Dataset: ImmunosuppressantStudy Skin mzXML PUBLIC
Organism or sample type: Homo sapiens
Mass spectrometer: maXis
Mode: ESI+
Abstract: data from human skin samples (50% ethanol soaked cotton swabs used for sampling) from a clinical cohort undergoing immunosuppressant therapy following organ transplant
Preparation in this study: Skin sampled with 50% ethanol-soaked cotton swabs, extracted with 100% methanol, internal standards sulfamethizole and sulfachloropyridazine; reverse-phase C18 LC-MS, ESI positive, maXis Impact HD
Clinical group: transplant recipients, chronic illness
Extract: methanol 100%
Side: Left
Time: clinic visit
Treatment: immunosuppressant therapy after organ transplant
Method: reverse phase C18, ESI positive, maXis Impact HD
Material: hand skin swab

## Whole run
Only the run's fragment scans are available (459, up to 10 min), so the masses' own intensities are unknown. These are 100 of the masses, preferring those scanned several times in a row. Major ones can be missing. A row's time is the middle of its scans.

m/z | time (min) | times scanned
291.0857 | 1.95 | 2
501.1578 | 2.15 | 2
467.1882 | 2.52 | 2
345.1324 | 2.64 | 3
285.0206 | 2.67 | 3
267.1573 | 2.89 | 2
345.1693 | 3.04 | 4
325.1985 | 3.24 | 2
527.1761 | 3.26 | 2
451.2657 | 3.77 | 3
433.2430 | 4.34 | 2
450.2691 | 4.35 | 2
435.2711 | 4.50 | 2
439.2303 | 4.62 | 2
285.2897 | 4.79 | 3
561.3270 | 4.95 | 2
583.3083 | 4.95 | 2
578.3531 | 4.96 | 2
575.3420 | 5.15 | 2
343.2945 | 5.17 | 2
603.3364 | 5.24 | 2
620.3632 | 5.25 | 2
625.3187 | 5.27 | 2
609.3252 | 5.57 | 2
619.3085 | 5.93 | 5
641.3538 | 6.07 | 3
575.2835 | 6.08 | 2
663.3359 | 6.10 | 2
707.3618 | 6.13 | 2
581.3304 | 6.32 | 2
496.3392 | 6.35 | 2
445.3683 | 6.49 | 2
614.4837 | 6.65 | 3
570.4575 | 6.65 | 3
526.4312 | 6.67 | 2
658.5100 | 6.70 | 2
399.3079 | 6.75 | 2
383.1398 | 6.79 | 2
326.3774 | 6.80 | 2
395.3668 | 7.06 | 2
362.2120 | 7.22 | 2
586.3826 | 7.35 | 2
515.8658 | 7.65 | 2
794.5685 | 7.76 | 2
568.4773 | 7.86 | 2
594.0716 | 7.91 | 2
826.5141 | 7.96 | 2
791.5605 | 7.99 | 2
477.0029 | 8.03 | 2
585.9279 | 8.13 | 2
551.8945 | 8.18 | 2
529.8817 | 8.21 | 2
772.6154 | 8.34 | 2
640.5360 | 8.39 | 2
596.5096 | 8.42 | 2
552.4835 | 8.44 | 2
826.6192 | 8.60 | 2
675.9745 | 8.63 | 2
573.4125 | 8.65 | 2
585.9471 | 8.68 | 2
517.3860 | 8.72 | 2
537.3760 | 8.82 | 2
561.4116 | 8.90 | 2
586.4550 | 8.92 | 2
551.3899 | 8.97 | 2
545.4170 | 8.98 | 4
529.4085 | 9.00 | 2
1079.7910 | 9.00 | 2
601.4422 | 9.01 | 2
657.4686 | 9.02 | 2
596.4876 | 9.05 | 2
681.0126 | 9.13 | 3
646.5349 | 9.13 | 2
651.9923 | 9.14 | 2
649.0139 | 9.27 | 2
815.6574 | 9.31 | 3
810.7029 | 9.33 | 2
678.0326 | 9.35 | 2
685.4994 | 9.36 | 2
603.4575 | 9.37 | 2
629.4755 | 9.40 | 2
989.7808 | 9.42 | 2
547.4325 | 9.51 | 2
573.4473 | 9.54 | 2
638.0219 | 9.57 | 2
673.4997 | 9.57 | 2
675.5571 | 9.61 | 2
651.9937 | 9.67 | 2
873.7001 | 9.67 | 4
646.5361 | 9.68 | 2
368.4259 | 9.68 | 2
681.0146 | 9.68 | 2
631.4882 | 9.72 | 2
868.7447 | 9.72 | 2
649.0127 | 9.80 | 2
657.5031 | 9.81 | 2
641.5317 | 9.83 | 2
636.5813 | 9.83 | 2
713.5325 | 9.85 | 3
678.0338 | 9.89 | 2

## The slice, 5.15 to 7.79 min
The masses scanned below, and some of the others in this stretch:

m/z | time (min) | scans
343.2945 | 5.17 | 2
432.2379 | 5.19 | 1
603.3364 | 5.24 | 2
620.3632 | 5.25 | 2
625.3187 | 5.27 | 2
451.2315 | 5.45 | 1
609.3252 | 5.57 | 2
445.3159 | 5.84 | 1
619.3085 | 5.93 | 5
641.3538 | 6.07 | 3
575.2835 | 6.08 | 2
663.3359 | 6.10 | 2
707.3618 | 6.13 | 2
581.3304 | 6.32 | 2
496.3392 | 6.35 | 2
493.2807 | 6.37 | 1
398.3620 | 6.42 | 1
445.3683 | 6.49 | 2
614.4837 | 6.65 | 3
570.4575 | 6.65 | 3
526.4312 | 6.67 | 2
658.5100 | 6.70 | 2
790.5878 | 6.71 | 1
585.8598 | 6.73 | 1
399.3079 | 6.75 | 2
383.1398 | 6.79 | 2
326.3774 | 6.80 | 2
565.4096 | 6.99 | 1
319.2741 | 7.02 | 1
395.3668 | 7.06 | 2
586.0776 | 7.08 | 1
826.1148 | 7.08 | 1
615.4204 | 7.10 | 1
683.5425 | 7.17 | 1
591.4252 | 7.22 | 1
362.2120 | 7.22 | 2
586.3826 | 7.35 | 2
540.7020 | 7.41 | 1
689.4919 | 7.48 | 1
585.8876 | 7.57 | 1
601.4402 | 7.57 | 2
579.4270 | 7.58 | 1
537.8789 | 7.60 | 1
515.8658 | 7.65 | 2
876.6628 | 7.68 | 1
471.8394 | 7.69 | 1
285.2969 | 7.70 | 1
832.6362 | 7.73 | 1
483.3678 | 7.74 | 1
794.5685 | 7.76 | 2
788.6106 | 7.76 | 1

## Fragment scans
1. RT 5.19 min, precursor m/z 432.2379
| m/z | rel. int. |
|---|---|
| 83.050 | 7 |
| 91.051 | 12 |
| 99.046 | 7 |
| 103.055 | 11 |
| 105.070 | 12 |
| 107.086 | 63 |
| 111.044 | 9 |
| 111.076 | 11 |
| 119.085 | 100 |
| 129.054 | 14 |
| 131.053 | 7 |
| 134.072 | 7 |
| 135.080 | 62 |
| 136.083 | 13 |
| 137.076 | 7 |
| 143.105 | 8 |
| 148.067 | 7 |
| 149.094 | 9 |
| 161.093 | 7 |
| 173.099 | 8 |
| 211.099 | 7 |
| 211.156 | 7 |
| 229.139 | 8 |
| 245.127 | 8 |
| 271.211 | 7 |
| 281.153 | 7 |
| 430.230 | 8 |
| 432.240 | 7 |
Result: Composition C24H34NO6+; not identified further. (p = 0.96).
Assigned peaks:
  103.055: C8H7+
  105.070: C8H9+
  107.086: C8H11+
  111.044: C6H7O2+
  119.085: C9H11+
  129.054: C6H9O3+
  135.080: C9H11O+
  281.153: C19H21O2+ (loss of C5H13NO4)
  432.240: C24H34NO6+ (precursor)

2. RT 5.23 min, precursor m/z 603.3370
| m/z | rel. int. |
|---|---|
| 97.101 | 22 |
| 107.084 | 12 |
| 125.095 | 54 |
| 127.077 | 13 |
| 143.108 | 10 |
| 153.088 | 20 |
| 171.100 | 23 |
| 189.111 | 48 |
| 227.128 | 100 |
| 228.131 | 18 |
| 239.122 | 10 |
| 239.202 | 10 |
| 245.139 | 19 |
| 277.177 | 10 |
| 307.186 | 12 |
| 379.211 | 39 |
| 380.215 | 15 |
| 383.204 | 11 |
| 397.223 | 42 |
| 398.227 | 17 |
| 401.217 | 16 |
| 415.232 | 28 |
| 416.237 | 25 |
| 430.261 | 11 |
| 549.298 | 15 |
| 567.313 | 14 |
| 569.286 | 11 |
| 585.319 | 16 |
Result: Best ion formula, uncertain: C30H51O12+. A better scan would help confirm this. (p = 0.82).
Assigned peaks:
  97.101: C7H13+
  125.095: C8H13O+
  227.128: C12H19O4+
  239.202: C15H27O2+
  245.139: C12H21O5+
  379.211: C21H31O6+
  397.223: C21H33O7+
  401.217: C20H33O8+
  415.232: C21H35O8+ (loss of C9H16O4)

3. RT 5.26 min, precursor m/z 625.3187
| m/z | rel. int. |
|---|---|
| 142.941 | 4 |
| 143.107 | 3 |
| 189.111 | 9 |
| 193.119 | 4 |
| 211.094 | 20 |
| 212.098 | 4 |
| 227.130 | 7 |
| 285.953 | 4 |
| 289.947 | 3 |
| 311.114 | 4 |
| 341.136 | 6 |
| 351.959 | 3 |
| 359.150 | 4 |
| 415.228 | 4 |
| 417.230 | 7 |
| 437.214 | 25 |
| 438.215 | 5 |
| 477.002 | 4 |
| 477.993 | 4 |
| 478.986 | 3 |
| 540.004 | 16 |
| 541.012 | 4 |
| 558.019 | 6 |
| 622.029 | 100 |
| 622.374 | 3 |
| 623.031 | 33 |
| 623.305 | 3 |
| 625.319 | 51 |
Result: Composition C30H50NaO12+; not identified further. Some main peaks are unassigned, so the spectrum may be mixed.

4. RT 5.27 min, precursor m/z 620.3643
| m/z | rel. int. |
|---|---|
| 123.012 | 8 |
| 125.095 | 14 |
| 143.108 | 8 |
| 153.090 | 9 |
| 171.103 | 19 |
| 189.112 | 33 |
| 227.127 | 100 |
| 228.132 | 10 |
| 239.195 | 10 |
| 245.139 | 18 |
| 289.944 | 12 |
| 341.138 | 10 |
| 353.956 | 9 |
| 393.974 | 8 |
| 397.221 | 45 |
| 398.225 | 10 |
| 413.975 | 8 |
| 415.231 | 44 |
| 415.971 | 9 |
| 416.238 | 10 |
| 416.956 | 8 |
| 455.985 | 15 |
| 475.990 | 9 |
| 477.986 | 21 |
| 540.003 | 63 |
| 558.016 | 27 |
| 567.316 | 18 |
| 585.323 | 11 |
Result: Best ion formula, uncertain: C30H54NO12+.
Assigned peaks:
  125.095: C8H13O+
  153.090: C9H13O2+
  171.103: C9H15O3+
  189.112: C9H17O4+
  227.127: C12H19O4+
  245.139: C12H21O5+
  341.138: C20H21O5+
  397.221: C21H33O7+
  415.231: C21H35O8+
  567.316: C30H47O10+ (loss of 2 H2O + NH3)

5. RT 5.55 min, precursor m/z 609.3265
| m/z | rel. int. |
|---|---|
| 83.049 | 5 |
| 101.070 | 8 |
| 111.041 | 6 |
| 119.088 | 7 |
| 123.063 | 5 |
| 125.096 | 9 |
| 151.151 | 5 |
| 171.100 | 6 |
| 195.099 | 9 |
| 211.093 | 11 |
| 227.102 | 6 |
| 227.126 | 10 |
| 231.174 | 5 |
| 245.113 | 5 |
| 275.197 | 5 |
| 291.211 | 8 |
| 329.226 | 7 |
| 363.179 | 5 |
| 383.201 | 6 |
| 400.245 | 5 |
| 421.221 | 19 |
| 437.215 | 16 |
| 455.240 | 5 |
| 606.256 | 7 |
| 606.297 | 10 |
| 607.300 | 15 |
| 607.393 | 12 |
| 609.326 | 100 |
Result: C30H50NaO11+; most likely C30H50O11 as [M+Na]+. No structure assigned. Another ion of the same compound would help confirm this. (p = 0.73).
Assigned peaks:
  83.049: C5H7O+
  111.041: C4H8NaO2+
  125.096: C8H13O+
  171.100: C7H16NaO3+
  195.099: C9H16NaO3+
  211.093: C9H16NaO4+
  231.174: C16H23O+
  275.197: C16H28NaO2+
  291.211: C22H27+
  609.326: C30H50NaO11+ (precursor)

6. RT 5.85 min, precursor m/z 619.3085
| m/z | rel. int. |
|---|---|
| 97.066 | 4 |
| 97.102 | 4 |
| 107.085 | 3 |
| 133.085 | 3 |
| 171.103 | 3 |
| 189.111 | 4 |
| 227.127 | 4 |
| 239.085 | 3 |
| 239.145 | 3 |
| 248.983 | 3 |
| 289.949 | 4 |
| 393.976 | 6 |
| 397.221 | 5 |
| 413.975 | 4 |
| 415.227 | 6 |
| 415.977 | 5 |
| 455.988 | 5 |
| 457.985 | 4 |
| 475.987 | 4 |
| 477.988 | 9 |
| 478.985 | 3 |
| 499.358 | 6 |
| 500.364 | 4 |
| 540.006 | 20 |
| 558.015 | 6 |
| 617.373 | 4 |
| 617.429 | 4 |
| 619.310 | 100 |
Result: By mass alone: 107.085 C8H11+, 97.102 C7H13+.

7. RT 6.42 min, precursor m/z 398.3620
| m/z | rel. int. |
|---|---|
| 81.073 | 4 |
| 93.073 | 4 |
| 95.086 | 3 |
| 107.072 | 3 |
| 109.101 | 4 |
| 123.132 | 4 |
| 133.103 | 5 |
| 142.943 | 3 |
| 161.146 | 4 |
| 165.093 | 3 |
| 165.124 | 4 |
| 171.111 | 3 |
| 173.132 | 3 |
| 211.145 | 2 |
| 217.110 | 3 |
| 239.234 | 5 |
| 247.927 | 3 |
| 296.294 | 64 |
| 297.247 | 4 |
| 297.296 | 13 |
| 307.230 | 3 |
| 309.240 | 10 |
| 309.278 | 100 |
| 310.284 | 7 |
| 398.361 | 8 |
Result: Composition C24H48NO3+; not identified further. (p = 0.90).
Assigned peaks:
  109.101: C8H13+
  296.294: C19H38NO+ (loss of C5H10O2)
  309.278: C20H37O2+ (loss of C4H11NO)
  398.361: C24H48NO3+ (precursor)
Ranked candidates:
  19-(2-methylbutanoylamino)nonadecanoic acid, CCC(C)C(=O)NCCCCCCCCCCCCCCCCCCC(=O)O as [M+H]+ (4%)
  CCCCCCCCC=CCCCCCCCC(=O)OCC[N+](C)(C)CCO as [M]+ (3%)
  other (93%)

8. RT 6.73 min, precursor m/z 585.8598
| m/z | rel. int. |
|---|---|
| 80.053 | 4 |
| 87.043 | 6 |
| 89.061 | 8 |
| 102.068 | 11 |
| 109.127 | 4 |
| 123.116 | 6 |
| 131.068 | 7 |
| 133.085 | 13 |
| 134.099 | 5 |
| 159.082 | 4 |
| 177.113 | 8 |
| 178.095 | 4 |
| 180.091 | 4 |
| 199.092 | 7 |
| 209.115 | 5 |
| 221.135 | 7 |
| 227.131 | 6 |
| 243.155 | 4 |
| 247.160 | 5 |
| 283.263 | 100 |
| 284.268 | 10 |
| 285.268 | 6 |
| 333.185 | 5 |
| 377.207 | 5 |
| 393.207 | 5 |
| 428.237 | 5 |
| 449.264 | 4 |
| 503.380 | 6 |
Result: By mass alone: 123.116 C9H15+, 89.061 C4H9O2+.

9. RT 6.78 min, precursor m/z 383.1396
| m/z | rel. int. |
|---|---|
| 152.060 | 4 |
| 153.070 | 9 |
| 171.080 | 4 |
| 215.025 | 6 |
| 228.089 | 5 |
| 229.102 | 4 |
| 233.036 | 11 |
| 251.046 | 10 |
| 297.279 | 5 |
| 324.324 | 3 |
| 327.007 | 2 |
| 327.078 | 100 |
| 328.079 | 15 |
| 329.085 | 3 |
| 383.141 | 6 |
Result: C22H24O4P+; most likely C22H23O4P as [M+H]+. No structure assigned. (p = 0.97).
Assigned peaks:
  153.070: C12H9+
  171.080: C12H11O+
  233.036: C12H10O3P+ (loss of C10H14O)
  251.046: C12H12O4P+ (loss of C10H12)
  327.078: C18H16O4P+ (loss of C4H8)
  383.141: C22H24O4P+ (precursor)
Ranked candidates for C22H23O4P [M+H]+:
  (2-tert-butylphenyl) diphenyl phosphate, CC(C)(C)c1ccccc1OP(=O)(Oc1ccccc1)Oc1ccccc1 (33%)
  (4-tert-butylphenyl) diphenyl phosphate, CC(C)(C)c1ccc(OP(=O)(Oc2ccccc2)Oc2ccccc2)cc1 (14%)
  (4-butan-2-ylphenyl) diphenyl phosphate, CCC(C)c1ccc(OP(=O)(Oc2ccccc2)Oc2ccccc2)cc1 (6%)
  bis(2-ethylphenyl) phenyl phosphate, CCc1ccccc1OP(=O)(Oc1ccccc1)Oc1ccccc1CC (3%)
  other (44%)

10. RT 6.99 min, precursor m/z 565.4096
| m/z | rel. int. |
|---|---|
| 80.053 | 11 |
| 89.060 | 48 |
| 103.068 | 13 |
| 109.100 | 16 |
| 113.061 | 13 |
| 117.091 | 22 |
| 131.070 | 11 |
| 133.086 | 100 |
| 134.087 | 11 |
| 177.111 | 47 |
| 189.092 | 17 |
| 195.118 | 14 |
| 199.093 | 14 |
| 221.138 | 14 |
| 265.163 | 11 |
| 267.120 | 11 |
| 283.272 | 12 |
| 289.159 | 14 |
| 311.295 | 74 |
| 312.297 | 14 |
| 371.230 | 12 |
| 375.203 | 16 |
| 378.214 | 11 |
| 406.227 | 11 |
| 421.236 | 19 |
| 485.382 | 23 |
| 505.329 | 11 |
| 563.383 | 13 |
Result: Composition C33H57O7+; not identified further. (p = 0.92).
Assigned peaks:
  113.061: C6H9O2+
  117.091: C6H13O2+
  131.070: C6H11O3+
  189.092: C12H13O2+
  195.118: C15H15+
  265.163: C12H25O6+
  289.159: C21H21O+
  311.295: C20H39O2+
  485.382: C28H53O6+ (loss of C5H4O)

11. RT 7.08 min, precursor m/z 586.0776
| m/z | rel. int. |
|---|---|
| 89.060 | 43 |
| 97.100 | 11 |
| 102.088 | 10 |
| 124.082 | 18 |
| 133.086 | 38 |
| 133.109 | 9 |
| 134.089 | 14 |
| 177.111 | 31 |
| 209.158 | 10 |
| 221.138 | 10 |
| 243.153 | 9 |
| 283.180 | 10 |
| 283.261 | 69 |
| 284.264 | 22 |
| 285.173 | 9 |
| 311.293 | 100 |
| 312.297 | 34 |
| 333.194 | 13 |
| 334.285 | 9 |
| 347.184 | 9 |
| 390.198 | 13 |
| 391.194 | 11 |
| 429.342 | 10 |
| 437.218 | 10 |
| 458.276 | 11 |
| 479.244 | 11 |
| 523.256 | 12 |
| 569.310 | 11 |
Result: By mass alone: 89.060 C4H9O2+. Possible markers: 89.060 (polyethylene glycol unit).

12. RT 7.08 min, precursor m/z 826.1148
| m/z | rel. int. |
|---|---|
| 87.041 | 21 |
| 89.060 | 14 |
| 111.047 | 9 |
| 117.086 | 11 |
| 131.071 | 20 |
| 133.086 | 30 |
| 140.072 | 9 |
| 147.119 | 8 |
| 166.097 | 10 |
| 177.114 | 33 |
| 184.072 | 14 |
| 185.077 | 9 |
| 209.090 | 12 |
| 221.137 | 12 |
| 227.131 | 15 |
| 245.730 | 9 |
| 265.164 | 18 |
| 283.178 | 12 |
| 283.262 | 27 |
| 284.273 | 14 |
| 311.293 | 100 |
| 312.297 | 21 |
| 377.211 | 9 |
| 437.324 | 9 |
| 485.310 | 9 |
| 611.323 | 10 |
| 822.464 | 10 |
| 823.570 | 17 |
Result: By mass alone: 166.097 C8H12N3O+, 131.071 C6H11O3+, 89.060 C4H9O2+.

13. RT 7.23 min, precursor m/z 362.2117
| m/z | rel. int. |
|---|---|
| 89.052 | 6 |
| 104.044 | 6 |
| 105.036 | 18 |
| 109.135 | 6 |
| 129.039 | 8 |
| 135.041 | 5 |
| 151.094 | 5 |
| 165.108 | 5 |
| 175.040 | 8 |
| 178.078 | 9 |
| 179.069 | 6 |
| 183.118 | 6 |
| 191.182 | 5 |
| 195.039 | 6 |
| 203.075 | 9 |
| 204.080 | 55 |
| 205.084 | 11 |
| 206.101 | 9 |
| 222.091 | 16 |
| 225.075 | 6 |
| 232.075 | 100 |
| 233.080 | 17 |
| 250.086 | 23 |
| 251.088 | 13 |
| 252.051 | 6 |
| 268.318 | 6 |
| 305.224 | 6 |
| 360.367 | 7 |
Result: Composition C24H28NO2+; not identified further. Another ion of the same compound would help confirm this. (p = 0.95).
Assigned peaks:
  183.118: C14H15+ (loss of C10H13NO2)
  204.080: C15H10N+ (loss of C9H18O2)
  222.091: C15H12NO+ (loss of C9H16O)
  232.075: C16H10NO+ (loss of C8H18O)
  250.086: C16H12NO2+ (loss of C8H16)

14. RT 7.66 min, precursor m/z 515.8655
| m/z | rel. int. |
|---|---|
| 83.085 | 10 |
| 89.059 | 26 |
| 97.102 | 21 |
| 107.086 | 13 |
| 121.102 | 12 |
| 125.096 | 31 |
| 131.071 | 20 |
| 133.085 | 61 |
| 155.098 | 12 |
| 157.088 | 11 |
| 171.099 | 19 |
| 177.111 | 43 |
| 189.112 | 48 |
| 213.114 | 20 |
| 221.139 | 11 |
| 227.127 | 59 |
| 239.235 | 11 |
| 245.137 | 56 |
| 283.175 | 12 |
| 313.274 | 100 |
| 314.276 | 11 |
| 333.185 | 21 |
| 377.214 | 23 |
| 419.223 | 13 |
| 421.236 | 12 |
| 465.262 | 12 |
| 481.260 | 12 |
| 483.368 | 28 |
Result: By mass alone: 131.071 C6H11O3+, 121.102 C9H13+, 107.086 C8H11+, 97.102 C7H13+, 89.059 C4H9O2+, 83.085 C6H11+. Possible markers: 89.059 (polyethylene glycol unit).

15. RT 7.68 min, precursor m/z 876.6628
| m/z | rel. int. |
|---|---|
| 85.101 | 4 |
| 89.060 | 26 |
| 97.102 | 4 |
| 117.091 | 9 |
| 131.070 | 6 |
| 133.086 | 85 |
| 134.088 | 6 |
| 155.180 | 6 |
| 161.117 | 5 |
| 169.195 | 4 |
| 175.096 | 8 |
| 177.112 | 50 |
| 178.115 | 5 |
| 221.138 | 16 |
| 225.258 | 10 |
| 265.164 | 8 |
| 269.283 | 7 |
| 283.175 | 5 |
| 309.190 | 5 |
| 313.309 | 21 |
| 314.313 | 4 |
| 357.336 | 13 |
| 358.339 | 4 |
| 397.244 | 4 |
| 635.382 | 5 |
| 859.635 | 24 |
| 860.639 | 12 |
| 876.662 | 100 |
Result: [M+NH4]+ of C44H90O15; a weak lead is CCCCCCCCCCCCCCCCOCCOCCOCCOCCOCCOCCOCCOCCOCCOCCOCCOCCOCCOCCO or something close to it. (p = 0.51).
Assigned peaks:
  85.101: C6H13+
  89.060: C4H9O2+
  97.102: C7H13+
  117.091: C6H13O2+
  131.070: C6H11O3+
  155.180: C11H23+
  161.117: C8H17O3+
  169.195: C12H25+
  175.096: C8H15O4+
  221.138: C10H21O5+
  225.258: C16H33+
  265.164: C12H25O6+
  269.283: C18H37O+
  283.175: C12H27O7+
  309.190: C14H29O7+
  313.309: C20H41O2+
  357.336: C22H45O3+
  397.244: C18H37O9+
  635.382: C28H59O15+
  859.635: C44H91O15+ (loss of NH3)
  876.662: C44H94NO15+ (precursor)
Ranked candidates for C44H90O15 [M+NH4]+:
  CCCCCCCCCCCCCCCCOCCOCCOCCOCCOCCOCCOCCOCCOCCOCCOCCOCCOCCOCCO (33%)
  other (67%)

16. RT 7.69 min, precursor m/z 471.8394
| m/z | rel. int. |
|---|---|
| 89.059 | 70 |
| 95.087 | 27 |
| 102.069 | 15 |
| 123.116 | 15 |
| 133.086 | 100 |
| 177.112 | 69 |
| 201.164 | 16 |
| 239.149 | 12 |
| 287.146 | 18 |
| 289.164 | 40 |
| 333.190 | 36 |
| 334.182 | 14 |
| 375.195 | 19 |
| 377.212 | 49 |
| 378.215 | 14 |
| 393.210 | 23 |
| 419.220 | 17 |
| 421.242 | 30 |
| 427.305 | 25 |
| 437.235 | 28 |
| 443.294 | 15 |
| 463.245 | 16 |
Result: By mass alone: 123.116 C9H15+, 95.087 C7H11+, 89.059 C4H9O2+. Possible markers: 89.059 (polyethylene glycol unit).

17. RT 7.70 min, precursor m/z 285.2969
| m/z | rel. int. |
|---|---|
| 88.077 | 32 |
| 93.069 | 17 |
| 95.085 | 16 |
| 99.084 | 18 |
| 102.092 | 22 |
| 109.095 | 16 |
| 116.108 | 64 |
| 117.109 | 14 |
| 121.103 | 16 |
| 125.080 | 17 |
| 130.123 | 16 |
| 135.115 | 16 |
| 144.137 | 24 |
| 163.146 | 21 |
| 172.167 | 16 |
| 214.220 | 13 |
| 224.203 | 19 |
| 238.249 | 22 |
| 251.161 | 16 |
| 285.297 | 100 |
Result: No confident match or formula.

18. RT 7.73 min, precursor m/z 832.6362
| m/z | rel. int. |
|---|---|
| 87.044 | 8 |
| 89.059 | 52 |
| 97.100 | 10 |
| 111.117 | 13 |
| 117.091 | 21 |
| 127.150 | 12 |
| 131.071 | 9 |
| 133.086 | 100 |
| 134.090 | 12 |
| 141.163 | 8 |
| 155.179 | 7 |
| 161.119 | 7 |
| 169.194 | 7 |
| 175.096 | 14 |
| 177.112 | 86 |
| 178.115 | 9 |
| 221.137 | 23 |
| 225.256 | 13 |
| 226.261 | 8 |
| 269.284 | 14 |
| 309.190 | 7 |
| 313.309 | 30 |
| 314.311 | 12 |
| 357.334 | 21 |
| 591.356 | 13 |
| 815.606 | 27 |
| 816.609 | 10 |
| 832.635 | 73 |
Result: C42H90NO14+; most likely C42H86O14 as [M+NH4]+. No structure assigned. (p = 0.81).
Assigned peaks:
  87.044: C4H7O2+
  89.059: C4H9O2+
  97.100: C7H13+
  111.117: C8H15+
  117.091: C6H13O2+
  131.071: C6H11O3+
  141.163: C10H21+
  155.179: C11H23+
  169.194: C12H25+
  175.096: C8H15O4+
  225.256: C16H33+
  269.284: C18H37O+
  309.190: C14H29O7+
  313.309: C20H41O2+
  357.334: C22H45O3+
  591.356: C26H55O14+
  815.606: C42H87O14+ (loss of NH3)
  832.635: C42H90NO14+ (precursor)
Ranked candidates for C42H86O14 [M+NH4]+:
  CCCCCCCCCCCCCCCCOCCOCCOCCOCCOCCOCCOCCOCCOCCOCCOCCOCCOCCO (26%)
  other (74%)

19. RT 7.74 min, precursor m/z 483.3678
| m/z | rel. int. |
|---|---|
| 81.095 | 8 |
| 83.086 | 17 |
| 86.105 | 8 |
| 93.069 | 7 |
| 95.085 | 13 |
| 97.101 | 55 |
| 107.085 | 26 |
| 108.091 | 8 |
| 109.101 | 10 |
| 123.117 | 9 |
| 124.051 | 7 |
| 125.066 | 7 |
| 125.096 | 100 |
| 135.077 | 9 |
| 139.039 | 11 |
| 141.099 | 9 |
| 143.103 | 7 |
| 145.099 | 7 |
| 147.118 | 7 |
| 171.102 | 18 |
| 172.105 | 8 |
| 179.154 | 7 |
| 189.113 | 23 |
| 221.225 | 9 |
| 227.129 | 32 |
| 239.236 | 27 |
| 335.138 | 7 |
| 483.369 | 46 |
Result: Best ion formula, uncertain: C28H51O6+. May be an in-source fragment. (p = 0.63).
Assigned peaks:
  83.086: C6H11+
  95.085: C7H11+
  97.101: C7H13+
  107.085: C8H11+
  109.101: C8H13+
  123.117: C9H15+
  125.096: C8H13O+
  139.039: C7H7O3+
  171.102: C9H15O3+
  189.113: C9H17O4+
  227.129: C12H19O4+
  239.236: C16H31O+
  483.369: C28H51O6+ (precursor)

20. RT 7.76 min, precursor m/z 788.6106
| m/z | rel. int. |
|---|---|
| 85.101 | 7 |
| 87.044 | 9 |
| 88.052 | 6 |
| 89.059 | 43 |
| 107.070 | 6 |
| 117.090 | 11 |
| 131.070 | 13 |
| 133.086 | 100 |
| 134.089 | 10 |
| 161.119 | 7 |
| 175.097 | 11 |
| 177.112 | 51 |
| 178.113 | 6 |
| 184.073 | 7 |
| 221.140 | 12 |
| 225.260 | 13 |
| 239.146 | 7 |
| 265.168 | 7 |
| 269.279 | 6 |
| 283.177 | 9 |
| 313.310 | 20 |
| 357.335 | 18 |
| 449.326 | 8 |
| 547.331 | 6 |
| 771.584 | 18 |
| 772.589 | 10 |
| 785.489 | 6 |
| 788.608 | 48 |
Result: [M+NH4]+ of C40H82O13; a weak lead is CCCCCCCCCCCCCCCCOCCOCCOCCOCCOCCOCCOCCOCCOCCOCCOCCOCCO or something close to it. (p = 0.51).
Assigned peaks:
  85.101: C6H13+
  87.044: C4H7O2+
  89.059: C4H9O2+
  107.070: C4H11O3+
  117.090: C6H13O2+
  131.070: C6H11O3+
  175.097: C8H15O4+
  221.140: C13H19NO2+•
  313.310: C20H41O2+
  357.335: C22H45O3+
  547.331: C24H51O13+
  771.584: C40H83O13+ (loss of NH3)
  788.608: C40H86NO13+ (precursor)
Ranked candidates for C40H82O13 [M+NH4]+:
  CCCCCCCCCCCCCCCCOCCOCCOCCOCCOCCOCCOCCOCCOCCOCCOCCOCCO (35%)
  CCCCCCCCCCCCC(CC)COCCOCCOCCOCCOCCOCCOCCOCCOCCOCCOCCOCCO (3%)
  other (62%)

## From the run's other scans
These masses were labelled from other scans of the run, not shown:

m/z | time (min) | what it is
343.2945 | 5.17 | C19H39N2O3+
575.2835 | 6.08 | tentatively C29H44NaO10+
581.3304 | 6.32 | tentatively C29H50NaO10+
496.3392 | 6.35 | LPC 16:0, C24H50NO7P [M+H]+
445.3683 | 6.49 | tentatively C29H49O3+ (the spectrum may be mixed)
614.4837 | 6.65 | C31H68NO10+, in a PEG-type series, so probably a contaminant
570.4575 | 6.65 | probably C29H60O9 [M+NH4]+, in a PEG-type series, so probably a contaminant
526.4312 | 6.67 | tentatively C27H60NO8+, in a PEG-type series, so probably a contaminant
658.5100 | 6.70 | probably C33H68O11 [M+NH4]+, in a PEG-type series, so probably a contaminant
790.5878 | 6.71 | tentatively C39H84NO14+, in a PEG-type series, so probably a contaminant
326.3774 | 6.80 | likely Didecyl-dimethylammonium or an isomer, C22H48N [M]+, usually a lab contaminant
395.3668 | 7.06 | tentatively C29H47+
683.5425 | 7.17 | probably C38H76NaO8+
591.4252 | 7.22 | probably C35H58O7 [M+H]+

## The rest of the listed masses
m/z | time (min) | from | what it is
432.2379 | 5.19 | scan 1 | C24H34NO6+
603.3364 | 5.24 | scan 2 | tentatively C30H51O12+
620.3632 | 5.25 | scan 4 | tentatively C30H54NO12+
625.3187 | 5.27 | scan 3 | probably C30H50NaO12+ (the spectrum may be mixed)
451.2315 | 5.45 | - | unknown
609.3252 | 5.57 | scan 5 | probably C30H50O11 [M+Na]+
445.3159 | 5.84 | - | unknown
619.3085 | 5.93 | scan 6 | unknown
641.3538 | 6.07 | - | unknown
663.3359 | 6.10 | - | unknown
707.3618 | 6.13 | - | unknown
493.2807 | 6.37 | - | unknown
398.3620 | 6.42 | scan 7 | C24H48NO3+
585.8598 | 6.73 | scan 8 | unknown
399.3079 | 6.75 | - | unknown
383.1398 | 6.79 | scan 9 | probably C22H23O4P [M+H]+
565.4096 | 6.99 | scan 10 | C33H57O7+
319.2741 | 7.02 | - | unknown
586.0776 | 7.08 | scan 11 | unknown
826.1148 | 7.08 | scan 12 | unknown
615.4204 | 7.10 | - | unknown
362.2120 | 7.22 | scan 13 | probably C24H28NO2+
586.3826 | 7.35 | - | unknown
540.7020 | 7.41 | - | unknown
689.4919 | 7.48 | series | probably a PEG-type polymer or detergent, in a series 44.026 Da apart in neutral mass
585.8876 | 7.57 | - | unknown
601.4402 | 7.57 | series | probably a PEG-type polymer or detergent, in a series 44.026 Da apart in neutral mass
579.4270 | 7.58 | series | probably a PEG-type polymer or detergent, in a series 44.026 Da apart in neutral mass
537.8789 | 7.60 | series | probably a PEG-type polymer or detergent, in a series 44.026 Da apart in neutral mass
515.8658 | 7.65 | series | probably a PEG-type polymer or detergent, in a series 44.026 Da apart in neutral mass
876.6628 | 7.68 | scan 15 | tentatively CCCCCCCCCCCCCCCCOCCOCCOCCOCCOCCOCCOCCOCCOCCOCCOCCOCCOCCOCCO or an isomer, C44H90O15 [M+NH4]+, usually a lab contaminant
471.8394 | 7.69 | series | probably a PEG-type polymer or detergent, in a series 44.026 Da apart in neutral mass
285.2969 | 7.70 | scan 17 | unknown
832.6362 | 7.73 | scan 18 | probably C42H86O14 [M+NH4]+, in a PEG-type series, so probably a contaminant
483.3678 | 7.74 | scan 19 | tentatively C28H51O6+
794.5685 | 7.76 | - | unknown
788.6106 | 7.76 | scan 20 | tentatively CCCCCCCCCCCCCCCCOCCOCCOCCOCCOCCOCCOCCOCCOCCOCCOCCOCCO or an isomer, C40H82O13 [M+NH4]+, usually a lab contaminant